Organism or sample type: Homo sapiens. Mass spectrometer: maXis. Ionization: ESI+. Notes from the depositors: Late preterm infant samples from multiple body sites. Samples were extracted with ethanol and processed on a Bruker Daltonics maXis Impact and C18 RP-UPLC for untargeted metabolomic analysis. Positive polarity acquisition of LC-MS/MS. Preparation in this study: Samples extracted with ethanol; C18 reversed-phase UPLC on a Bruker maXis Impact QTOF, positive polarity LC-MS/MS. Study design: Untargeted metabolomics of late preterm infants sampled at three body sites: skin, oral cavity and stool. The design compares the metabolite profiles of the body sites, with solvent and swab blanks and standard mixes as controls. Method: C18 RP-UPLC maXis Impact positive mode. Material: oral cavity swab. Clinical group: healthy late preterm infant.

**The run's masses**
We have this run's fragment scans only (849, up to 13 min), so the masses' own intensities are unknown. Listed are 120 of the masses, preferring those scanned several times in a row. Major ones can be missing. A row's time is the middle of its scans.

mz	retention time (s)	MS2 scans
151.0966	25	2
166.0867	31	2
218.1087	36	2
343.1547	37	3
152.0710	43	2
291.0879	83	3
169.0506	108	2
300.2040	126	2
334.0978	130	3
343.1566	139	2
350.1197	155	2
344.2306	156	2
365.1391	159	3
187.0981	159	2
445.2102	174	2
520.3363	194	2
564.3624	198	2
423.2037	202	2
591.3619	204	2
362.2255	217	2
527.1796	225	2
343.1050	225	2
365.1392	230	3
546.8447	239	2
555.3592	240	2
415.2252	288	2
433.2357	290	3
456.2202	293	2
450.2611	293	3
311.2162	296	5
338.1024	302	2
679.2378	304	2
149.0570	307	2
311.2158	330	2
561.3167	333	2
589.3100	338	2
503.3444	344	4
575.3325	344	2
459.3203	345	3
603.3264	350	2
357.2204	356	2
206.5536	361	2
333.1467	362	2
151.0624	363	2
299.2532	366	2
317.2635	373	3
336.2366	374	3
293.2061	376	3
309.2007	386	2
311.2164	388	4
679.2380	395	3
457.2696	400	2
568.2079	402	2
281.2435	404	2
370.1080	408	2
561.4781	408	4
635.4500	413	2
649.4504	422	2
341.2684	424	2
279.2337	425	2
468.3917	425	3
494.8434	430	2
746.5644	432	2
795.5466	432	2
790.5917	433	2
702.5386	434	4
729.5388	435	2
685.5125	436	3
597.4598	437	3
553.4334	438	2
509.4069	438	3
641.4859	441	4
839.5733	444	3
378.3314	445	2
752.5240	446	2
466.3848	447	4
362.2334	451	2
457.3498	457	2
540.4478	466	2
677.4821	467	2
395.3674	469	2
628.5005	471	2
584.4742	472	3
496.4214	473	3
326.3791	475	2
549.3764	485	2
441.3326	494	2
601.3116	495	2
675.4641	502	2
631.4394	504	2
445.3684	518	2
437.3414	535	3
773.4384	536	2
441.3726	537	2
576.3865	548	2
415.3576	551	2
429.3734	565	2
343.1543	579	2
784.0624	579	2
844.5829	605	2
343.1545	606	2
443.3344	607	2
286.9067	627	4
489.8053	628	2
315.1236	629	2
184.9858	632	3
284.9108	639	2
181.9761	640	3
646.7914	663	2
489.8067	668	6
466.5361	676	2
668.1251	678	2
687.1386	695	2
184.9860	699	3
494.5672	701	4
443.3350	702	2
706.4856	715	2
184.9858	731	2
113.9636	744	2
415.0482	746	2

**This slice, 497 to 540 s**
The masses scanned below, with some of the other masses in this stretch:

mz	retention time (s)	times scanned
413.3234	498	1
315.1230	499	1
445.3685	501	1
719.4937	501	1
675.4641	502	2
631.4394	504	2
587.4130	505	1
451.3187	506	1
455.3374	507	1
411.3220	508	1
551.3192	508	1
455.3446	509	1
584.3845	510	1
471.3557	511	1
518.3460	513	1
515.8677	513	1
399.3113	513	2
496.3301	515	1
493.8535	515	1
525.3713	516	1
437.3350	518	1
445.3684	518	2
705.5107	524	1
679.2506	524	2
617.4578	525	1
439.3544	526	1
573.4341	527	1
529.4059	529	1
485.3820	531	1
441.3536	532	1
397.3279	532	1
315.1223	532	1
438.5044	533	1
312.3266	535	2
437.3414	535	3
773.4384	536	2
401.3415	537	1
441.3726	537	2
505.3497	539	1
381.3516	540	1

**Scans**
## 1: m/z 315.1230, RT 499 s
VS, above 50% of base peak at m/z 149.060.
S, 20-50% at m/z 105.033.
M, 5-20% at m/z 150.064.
Likely Diethylene glycol dibenzoate, O=C(OCCOCCOC(=O)c1ccccc1)c1ccccc1 (C18H18O5, [M+H]+). This scan alone may not settle the call.
Candidates for C18H18O5 [M+H]+, with the chance of each: 0.76 Diethylene glycol dibenzoate, O=C(OCCOCCOC(=O)c1ccccc1)c1ccccc1; 0.24 something else
Fragment ions: m/z 149.060 C9H9O2+ (piece *CCOC(=O)c1ccccc1); m/z 105.033 C7H5O+ benzoyl

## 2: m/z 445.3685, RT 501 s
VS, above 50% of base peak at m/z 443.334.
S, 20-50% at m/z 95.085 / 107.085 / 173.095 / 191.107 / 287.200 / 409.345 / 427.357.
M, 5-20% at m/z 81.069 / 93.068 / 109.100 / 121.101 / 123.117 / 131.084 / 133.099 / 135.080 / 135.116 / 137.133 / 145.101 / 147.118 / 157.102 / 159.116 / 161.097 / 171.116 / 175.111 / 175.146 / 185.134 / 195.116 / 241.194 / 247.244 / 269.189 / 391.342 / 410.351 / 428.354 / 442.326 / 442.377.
C29H49O3+; most likely C29H48O3 as [M+H]+. No structure assigned. Likely class: Steroids and steroid derivatives.
Fragment ions: m/z 427.357 C29H47O2+ loss of H2O; m/z 409.345 C29H45O+ loss of 2 H2O; m/z 287.200 C19H27O2+ loss of C10H22O; m/z 247.244 C18H31+ loss of C11H18O3; m/z 241.194 C18H25+; m/z 195.116 C15H15+; m/z 191.107 C12H15O2+; m/z 185.134 C14H17+; m/z 175.111 C12H15O+; m/z 173.095 C12H13O+; m/z 171.116 C13H15+; m/z 161.097 C11H13O+; m/z 159.116 C12H15+; m/z 157.102 C12H13+; m/z 147.118 C11H15+; m/z 145.101 C11H13+; m/z 137.133 C10H17+; m/z 135.080 C9H11O+; m/z 123.117 C9H15+; m/z 121.101 C9H13+; m/z 107.085 C8H11+; m/z 95.085 C7H11+; m/z 81.069 C6H9+

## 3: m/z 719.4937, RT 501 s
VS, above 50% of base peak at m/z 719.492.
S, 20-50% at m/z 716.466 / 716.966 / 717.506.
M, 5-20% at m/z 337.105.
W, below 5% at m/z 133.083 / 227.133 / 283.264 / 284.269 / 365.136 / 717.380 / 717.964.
Best ion formula, uncertain: C36H72NaO12+.

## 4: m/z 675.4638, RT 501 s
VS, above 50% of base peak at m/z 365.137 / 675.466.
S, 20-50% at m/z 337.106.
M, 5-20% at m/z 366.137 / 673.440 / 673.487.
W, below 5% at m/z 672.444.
Best ion formula, uncertain: C34H68NaO11+. This ion alone may not settle the call.

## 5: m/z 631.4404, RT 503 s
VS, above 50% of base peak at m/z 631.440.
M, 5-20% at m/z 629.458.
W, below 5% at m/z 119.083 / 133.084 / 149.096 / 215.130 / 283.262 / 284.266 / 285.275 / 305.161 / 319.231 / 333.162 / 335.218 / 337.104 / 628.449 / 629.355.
The ion is C32H64NaO10+. This ion alone may not settle the call.

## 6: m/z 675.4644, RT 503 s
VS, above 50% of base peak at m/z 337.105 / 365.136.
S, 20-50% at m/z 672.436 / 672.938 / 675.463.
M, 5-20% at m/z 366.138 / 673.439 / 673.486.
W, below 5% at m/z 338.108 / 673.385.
Best ion formula, uncertain: C34H68NaO11+. This ion alone may not settle the call.

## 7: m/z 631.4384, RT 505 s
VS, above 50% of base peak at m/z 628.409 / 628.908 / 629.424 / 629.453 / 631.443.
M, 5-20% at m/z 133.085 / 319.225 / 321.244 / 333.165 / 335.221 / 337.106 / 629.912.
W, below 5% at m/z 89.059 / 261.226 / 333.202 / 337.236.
Best ion formula, uncertain: C32H64NaO10+. Some main peaks are unassigned, so the spectrum may be mixed.

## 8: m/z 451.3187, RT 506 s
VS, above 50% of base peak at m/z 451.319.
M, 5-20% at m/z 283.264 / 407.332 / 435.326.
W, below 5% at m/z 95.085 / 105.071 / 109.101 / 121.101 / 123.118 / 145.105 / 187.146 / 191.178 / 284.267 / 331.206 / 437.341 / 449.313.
Best ion formula, uncertain: C30H43O3+. This scan alone may not settle the call.
Fragment ions: m/z 407.332 C29H43O+ loss of CO2; m/z 283.264 C18H35O2+ loss of C12H8O; m/z 123.118 C9H15+; m/z 121.101 C9H13+; m/z 109.101 C8H13+; m/z 105.071 C8H9+; m/z 95.085 C7H11+

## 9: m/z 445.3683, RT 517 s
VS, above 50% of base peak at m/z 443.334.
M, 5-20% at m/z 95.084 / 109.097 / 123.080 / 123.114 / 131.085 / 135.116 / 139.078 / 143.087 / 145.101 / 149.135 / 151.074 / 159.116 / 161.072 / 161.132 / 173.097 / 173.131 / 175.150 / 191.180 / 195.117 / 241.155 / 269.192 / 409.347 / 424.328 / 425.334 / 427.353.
Best ion formula, uncertain: C29H49O3+. This scan alone may not settle the call. Some main peaks are unassigned, so the spectrum may be mixed.

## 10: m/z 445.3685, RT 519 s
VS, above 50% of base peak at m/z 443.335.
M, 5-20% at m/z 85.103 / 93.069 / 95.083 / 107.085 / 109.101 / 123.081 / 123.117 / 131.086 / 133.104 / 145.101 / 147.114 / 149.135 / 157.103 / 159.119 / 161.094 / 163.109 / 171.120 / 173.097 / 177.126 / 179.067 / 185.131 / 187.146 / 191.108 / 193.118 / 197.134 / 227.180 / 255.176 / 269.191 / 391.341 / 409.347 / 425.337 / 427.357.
Best ion formula, uncertain: C29H49O3+.

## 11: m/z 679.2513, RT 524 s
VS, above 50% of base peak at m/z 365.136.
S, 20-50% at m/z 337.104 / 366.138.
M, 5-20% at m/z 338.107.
No confident formula. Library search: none.

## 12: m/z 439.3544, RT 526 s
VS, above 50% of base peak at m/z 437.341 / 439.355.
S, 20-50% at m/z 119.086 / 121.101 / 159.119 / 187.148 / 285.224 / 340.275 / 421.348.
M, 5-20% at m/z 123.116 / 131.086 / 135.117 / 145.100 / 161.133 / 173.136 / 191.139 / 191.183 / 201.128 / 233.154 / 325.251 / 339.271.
Small ions: 131.086 C10H11+, 119.086 C9H11+. No confident formula. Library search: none.

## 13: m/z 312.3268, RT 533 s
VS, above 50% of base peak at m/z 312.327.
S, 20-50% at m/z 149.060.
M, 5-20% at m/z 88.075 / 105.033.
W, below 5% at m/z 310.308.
Best ion formula, uncertain: C20H42NO+. This scan alone may not settle the call.

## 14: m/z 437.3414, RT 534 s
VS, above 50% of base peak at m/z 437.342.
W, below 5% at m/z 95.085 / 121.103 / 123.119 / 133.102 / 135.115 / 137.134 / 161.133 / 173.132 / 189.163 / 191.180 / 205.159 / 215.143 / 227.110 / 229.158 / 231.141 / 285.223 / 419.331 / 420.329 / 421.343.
The ion is C30H45O2+. Likely class: Prenol lipids. This scan alone may not settle the call.
Candidates for C30H44O2 [M+H]+, with the chance of each: 0.06 CC1CCC2(C)CCC3(C)C(=CC(=O)C4C5(C)C=CC(=O)C(C)(C)C5CCC43C)C2C1C (in silico); 0.04 CC1(C)CCC2(C)CCC3(C)C(=CC(=O)C4C5(C)C=CC(=O)C(C)(C)C5CCC43C)C2C1 (in silico); 0.90 something else
Fragment ions: m/z 437.342 C30H45O2+ precursor; m/z 419.331 C30H43O+ loss of H2O; m/z 285.223 C20H29O+ loss of C10H16O; m/z 231.141 C15H19O2+; m/z 229.158 C16H21O+; m/z 215.143 C15H19O+; m/z 205.159 C14H21O+; m/z 191.180 C14H23+; m/z 173.132 C13H17+; m/z 161.133 C12H17+; m/z 137.134 C10H17+; m/z 133.102 C10H13+; m/z 123.119 C9H15+; m/z 121.103 C9H13+; m/z 95.085 C7H11+

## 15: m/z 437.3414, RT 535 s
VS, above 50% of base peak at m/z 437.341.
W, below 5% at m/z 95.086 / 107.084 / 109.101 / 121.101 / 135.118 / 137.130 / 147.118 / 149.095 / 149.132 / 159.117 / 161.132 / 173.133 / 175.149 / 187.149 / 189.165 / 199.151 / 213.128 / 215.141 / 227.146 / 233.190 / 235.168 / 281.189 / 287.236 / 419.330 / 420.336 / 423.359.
C30H45O2+; most likely C30H44O2 as [M+H]+. No structure assigned. Likely class: Prenol lipids.
Candidates for C30H44O2 [M+H]+, with the chance of each: 0.07 CC1CCC2(C)CCC3(C)C(=CC(=O)C4C5(C)C=CC(=O)C(C)(C)C5CCC43C)C2C1C (in silico); 0.05 CC1(C)CCC2(C)CCC3(C)C(=CC(=O)C4C5(C)C=CC(=O)C(C)(C)C5CCC43C)C2C1 (in silico); 0.88 something else
Fragment ions: m/z 437.341 C30H45O2+ precursor; m/z 419.330 C30H43O+ loss of H2O; m/z 287.236 C20H31O+ loss of C10H14O; m/z 281.189 C20H25O+ loss of C10H20O; m/z 235.168 C15H23O2+; m/z 233.190 C16H25O+; m/z 213.128 C15H17O+; m/z 199.151 C15H19+; m/z 189.165 C14H21+; m/z 187.149 C14H19+; m/z 175.149 C13H19+; m/z 173.133 C13H17+; m/z 161.132 C12H17+; m/z 159.117 C12H15+; m/z 149.132 C11H17+; m/z 147.118 C11H15+; m/z 135.118 C10H15+; m/z 121.101 C9H13+; m/z 109.101 C8H13+; m/z 95.086 C7H11+

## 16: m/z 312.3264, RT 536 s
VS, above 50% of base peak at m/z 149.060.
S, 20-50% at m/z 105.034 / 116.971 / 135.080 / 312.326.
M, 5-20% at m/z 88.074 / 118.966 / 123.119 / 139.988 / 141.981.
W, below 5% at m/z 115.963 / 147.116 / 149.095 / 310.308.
The ion is C20H42NO+. This scan alone may not settle the call. Some main peaks are unassigned, so the spectrum may be mixed.

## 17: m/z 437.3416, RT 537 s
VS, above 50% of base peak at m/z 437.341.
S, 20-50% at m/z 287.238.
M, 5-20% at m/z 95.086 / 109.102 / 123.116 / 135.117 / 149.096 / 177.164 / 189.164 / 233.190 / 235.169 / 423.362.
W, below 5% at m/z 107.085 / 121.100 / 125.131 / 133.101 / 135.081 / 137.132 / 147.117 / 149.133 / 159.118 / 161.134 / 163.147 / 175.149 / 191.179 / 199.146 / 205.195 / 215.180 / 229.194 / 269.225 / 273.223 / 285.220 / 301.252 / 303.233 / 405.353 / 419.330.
The ion is C30H45O2+. This scan alone may not settle the call.
Candidates for C30H44O2 [M+H]+, with the chance of each: 0.09 CC1CCC2(C)CCC3(C)C(=CC(=O)C4C5(C)C=CC(=O)C(C)(C)C5CCC43C)C2C1C (in silico); 0.08 CC1(C)CCC2(C)CCC3(C)C(=CC(=O)C4C5(C)C=CC(=O)C(C)(C)C5CCC43C)C2C1 (in silico); 0.83 something else
Fragment ions: m/z 437.341 C30H45O2+ precursor; m/z 419.330 C30H43O+ loss of H2O; m/z 303.233 C20H31O2+ loss of C10H14; m/z 301.252 C21H33O+ loss of C9H12O; m/z 287.238 C20H31O+ loss of C10H14O; m/z 273.223 C19H29O+ loss of C11H16O; m/z 235.169 C15H23O2+; m/z 233.190 C16H25O+; m/z 229.194 C17H25+; m/z 215.180 C16H23+; m/z 205.195 C15H25+; m/z 191.179 C14H23+; m/z 189.164 C14H21+; m/z 177.164 C13H21+; m/z 175.149 C13H19+; m/z 161.134 C12H17+; m/z 159.118 C12H15+; m/z 149.133 C11H17+; m/z 149.096 C10H13O+; m/z 147.117 C11H15+; m/z 137.132 C10H17+; m/z 135.117 C10H15+; m/z 135.081 C9H11O+; m/z 133.101 C10H13+; m/z 123.116 C9H15+; m/z 121.100 C9H13+; m/z 109.102 C8H13+; m/z 107.085 C8H11+; m/z 95.086 C7H11+

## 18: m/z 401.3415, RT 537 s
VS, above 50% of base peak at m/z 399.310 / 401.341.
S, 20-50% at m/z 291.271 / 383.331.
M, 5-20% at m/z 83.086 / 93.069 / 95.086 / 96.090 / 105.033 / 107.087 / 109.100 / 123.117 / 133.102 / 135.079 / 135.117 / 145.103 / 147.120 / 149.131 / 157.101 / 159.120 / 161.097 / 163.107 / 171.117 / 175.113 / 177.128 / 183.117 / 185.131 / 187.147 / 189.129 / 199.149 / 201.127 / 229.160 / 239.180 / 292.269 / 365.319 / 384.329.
The ion is C27H45O2+. Likely class: Steroids and steroid derivatives.
Candidates for C27H44O2 [M+H]+, with the chance of each: 0.26 7-Oxocholesterol, CC(C)CCCC(C)C1CCC2C3C(=O)C=C4CC(O)CCC4(C)C3CCC12C; 0.09 alfacalcidol, C=C1C(=CC=C2CCCC3(C)C2CCC3C(C)CCCC(C)C)CC(O)CC1O; 0.03 CC(C)CCCC(C)C1CCC2C3CCC45OC4C(=O)CCC5(C)C3CCC12C; 0.62 something else
Fragment ions: m/z 401.341 C27H45O2+ precursor; m/z 383.331 C27H43O+ loss of H2O; m/z 365.319 C27H41+ loss of 2 H2O; m/z 291.271 C20H35O+ loss of C7H10O; m/z 229.160 C16H21O+ loss of C11H24O; m/z 201.127 C14H17O+; m/z 199.149 C15H19+; m/z 189.129 C13H17O+; m/z 183.117 C14H15+; m/z 177.128 C12H17O+; m/z 175.113 C12H15O+; m/z 171.117 C13H15+; m/z 161.097 C11H13O+; m/z 157.101 C12H13+; m/z 145.103 C11H13+; m/z 135.117 C10H15+; m/z 133.102 C10H13+; m/z 123.117 C9H15+; m/z 107.087 C8H11+; m/z 105.033 C7H5O+; m/z 95.086 C7H11+; m/z 83.086 C6H11+

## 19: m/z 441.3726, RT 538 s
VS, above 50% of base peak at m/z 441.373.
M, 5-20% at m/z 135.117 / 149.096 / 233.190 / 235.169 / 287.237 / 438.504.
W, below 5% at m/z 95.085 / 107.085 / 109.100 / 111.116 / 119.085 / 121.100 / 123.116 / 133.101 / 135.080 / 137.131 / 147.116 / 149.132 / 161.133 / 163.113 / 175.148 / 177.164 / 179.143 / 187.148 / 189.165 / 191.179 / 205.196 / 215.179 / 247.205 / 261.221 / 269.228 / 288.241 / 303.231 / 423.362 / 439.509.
Likely 11-oxo-alpha-amyrin, CC1CCC2(C)CCC3(C)C(=CC(=O)C4C5(C)CCC(O)C(C)(C)C5CCC43C)C2C1C (C30H48O2, [M+H]+).
Candidates for C30H48O2 [M+H]+, with the chance of each: 0.71 11-oxo-alpha-amyrin, CC1CCC2(C)CCC3(C)C(=CC(=O)C4C5(C)CCC(O)C(C)(C)C5CCC43C)C2C1C; 0.16 11-oxo-beta-amyrin, CC1(C)CCC2(C)CCC3(C)C(=CC(=O)C4C5(C)CCC(O)C(C)(C)C5CCC43C)C2C1; 0.13 something else
Fragment ions: m/z 441.373 C30H49O2+ precursor; m/z 423.362 C30H47O+ loss of H2O; m/z 303.231 C20H31O2+ loss of C10H18; m/z 287.237 C20H31O+ loss of C10H18O; m/z 269.228 C20H29+ loss of C10H20O2; m/z 261.221 C18H29O+ loss of C12H20O; m/z 247.205 C17H27O+ loss of C13H22O; m/z 235.169 C15H23O2+; m/z 233.190 C16H25O+; m/z 215.179 C16H23+; m/z 205.196 C15H25+; m/z 191.179 C14H23+; m/z 189.165 C14H21+; m/z 187.148 C14H19+; m/z 179.143 C12H19O+; m/z 177.164 C13H21+; m/z 175.148 C13H19+; m/z 163.113 C11H15O+; m/z 161.133 C12H17+; m/z 149.132 C11H17+; m/z 149.096 C10H13O+; m/z 147.116 C11H15+; m/z 135.117 C10H15+; m/z 135.080 C9H11O+; m/z 133.101 C10H13+; m/z 123.116 C9H15+; m/z 121.100 C9H13+; m/z 119.085 C9H11+; m/z 111.116 C8H15+; m/z 109.100 C8H13+; m/z 107.085 C8H11+; m/z 95.085 C7H11+

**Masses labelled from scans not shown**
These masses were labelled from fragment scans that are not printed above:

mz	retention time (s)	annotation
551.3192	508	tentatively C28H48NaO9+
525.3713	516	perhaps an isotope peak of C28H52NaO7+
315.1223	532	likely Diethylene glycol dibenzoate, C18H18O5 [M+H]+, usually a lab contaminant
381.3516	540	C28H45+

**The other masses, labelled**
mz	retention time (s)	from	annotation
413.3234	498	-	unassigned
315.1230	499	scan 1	likely Diethylene glycol dibenzoate, C18H18O5 [M+H]+, usually a lab contaminant
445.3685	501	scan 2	probably C29H48O3 [M+H]+
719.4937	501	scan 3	tentatively C36H72NaO12+, in a PEG-type series, so probably a contaminant
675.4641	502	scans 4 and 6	tentatively C34H68NaO11+, in a PEG-type series, so probably a contaminant
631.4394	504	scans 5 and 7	probably C32H64NaO10+, in a PEG-type series, so probably a contaminant
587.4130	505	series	likely an ethoxylated polymer, in a series with steps of C2H4O
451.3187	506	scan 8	tentatively C30H43O3+
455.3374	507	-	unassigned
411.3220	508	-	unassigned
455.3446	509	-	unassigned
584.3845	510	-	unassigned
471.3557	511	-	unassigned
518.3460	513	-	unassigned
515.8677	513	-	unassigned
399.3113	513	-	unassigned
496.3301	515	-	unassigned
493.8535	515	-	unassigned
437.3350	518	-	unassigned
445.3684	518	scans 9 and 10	tentatively C29H49O3+ (the spectrum may be mixed)
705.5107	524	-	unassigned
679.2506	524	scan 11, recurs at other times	unassigned (perhaps background, or a peak's tail)
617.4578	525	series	likely an ethoxylated polymer, in a series with steps of C2H4O
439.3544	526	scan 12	unassigned
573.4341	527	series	likely an ethoxylated polymer, in a series with steps of C2H4O
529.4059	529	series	likely an ethoxylated polymer, in a series with steps of C2H4O
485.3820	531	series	likely an ethoxylated polymer, in a series with steps of C2H4O
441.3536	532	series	likely an ethoxylated polymer, in a series with steps of C2H4O
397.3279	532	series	likely an ethoxylated polymer, in a series with steps of C2H4O
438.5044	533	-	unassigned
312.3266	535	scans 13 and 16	tentatively C20H42NO+
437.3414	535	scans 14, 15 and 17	probably C30H44O2 [M+H]+
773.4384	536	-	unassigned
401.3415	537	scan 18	C27H45O2+
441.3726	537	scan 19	likely 11-oxo-alpha-amyrin, C30H48O2 [M+H]+
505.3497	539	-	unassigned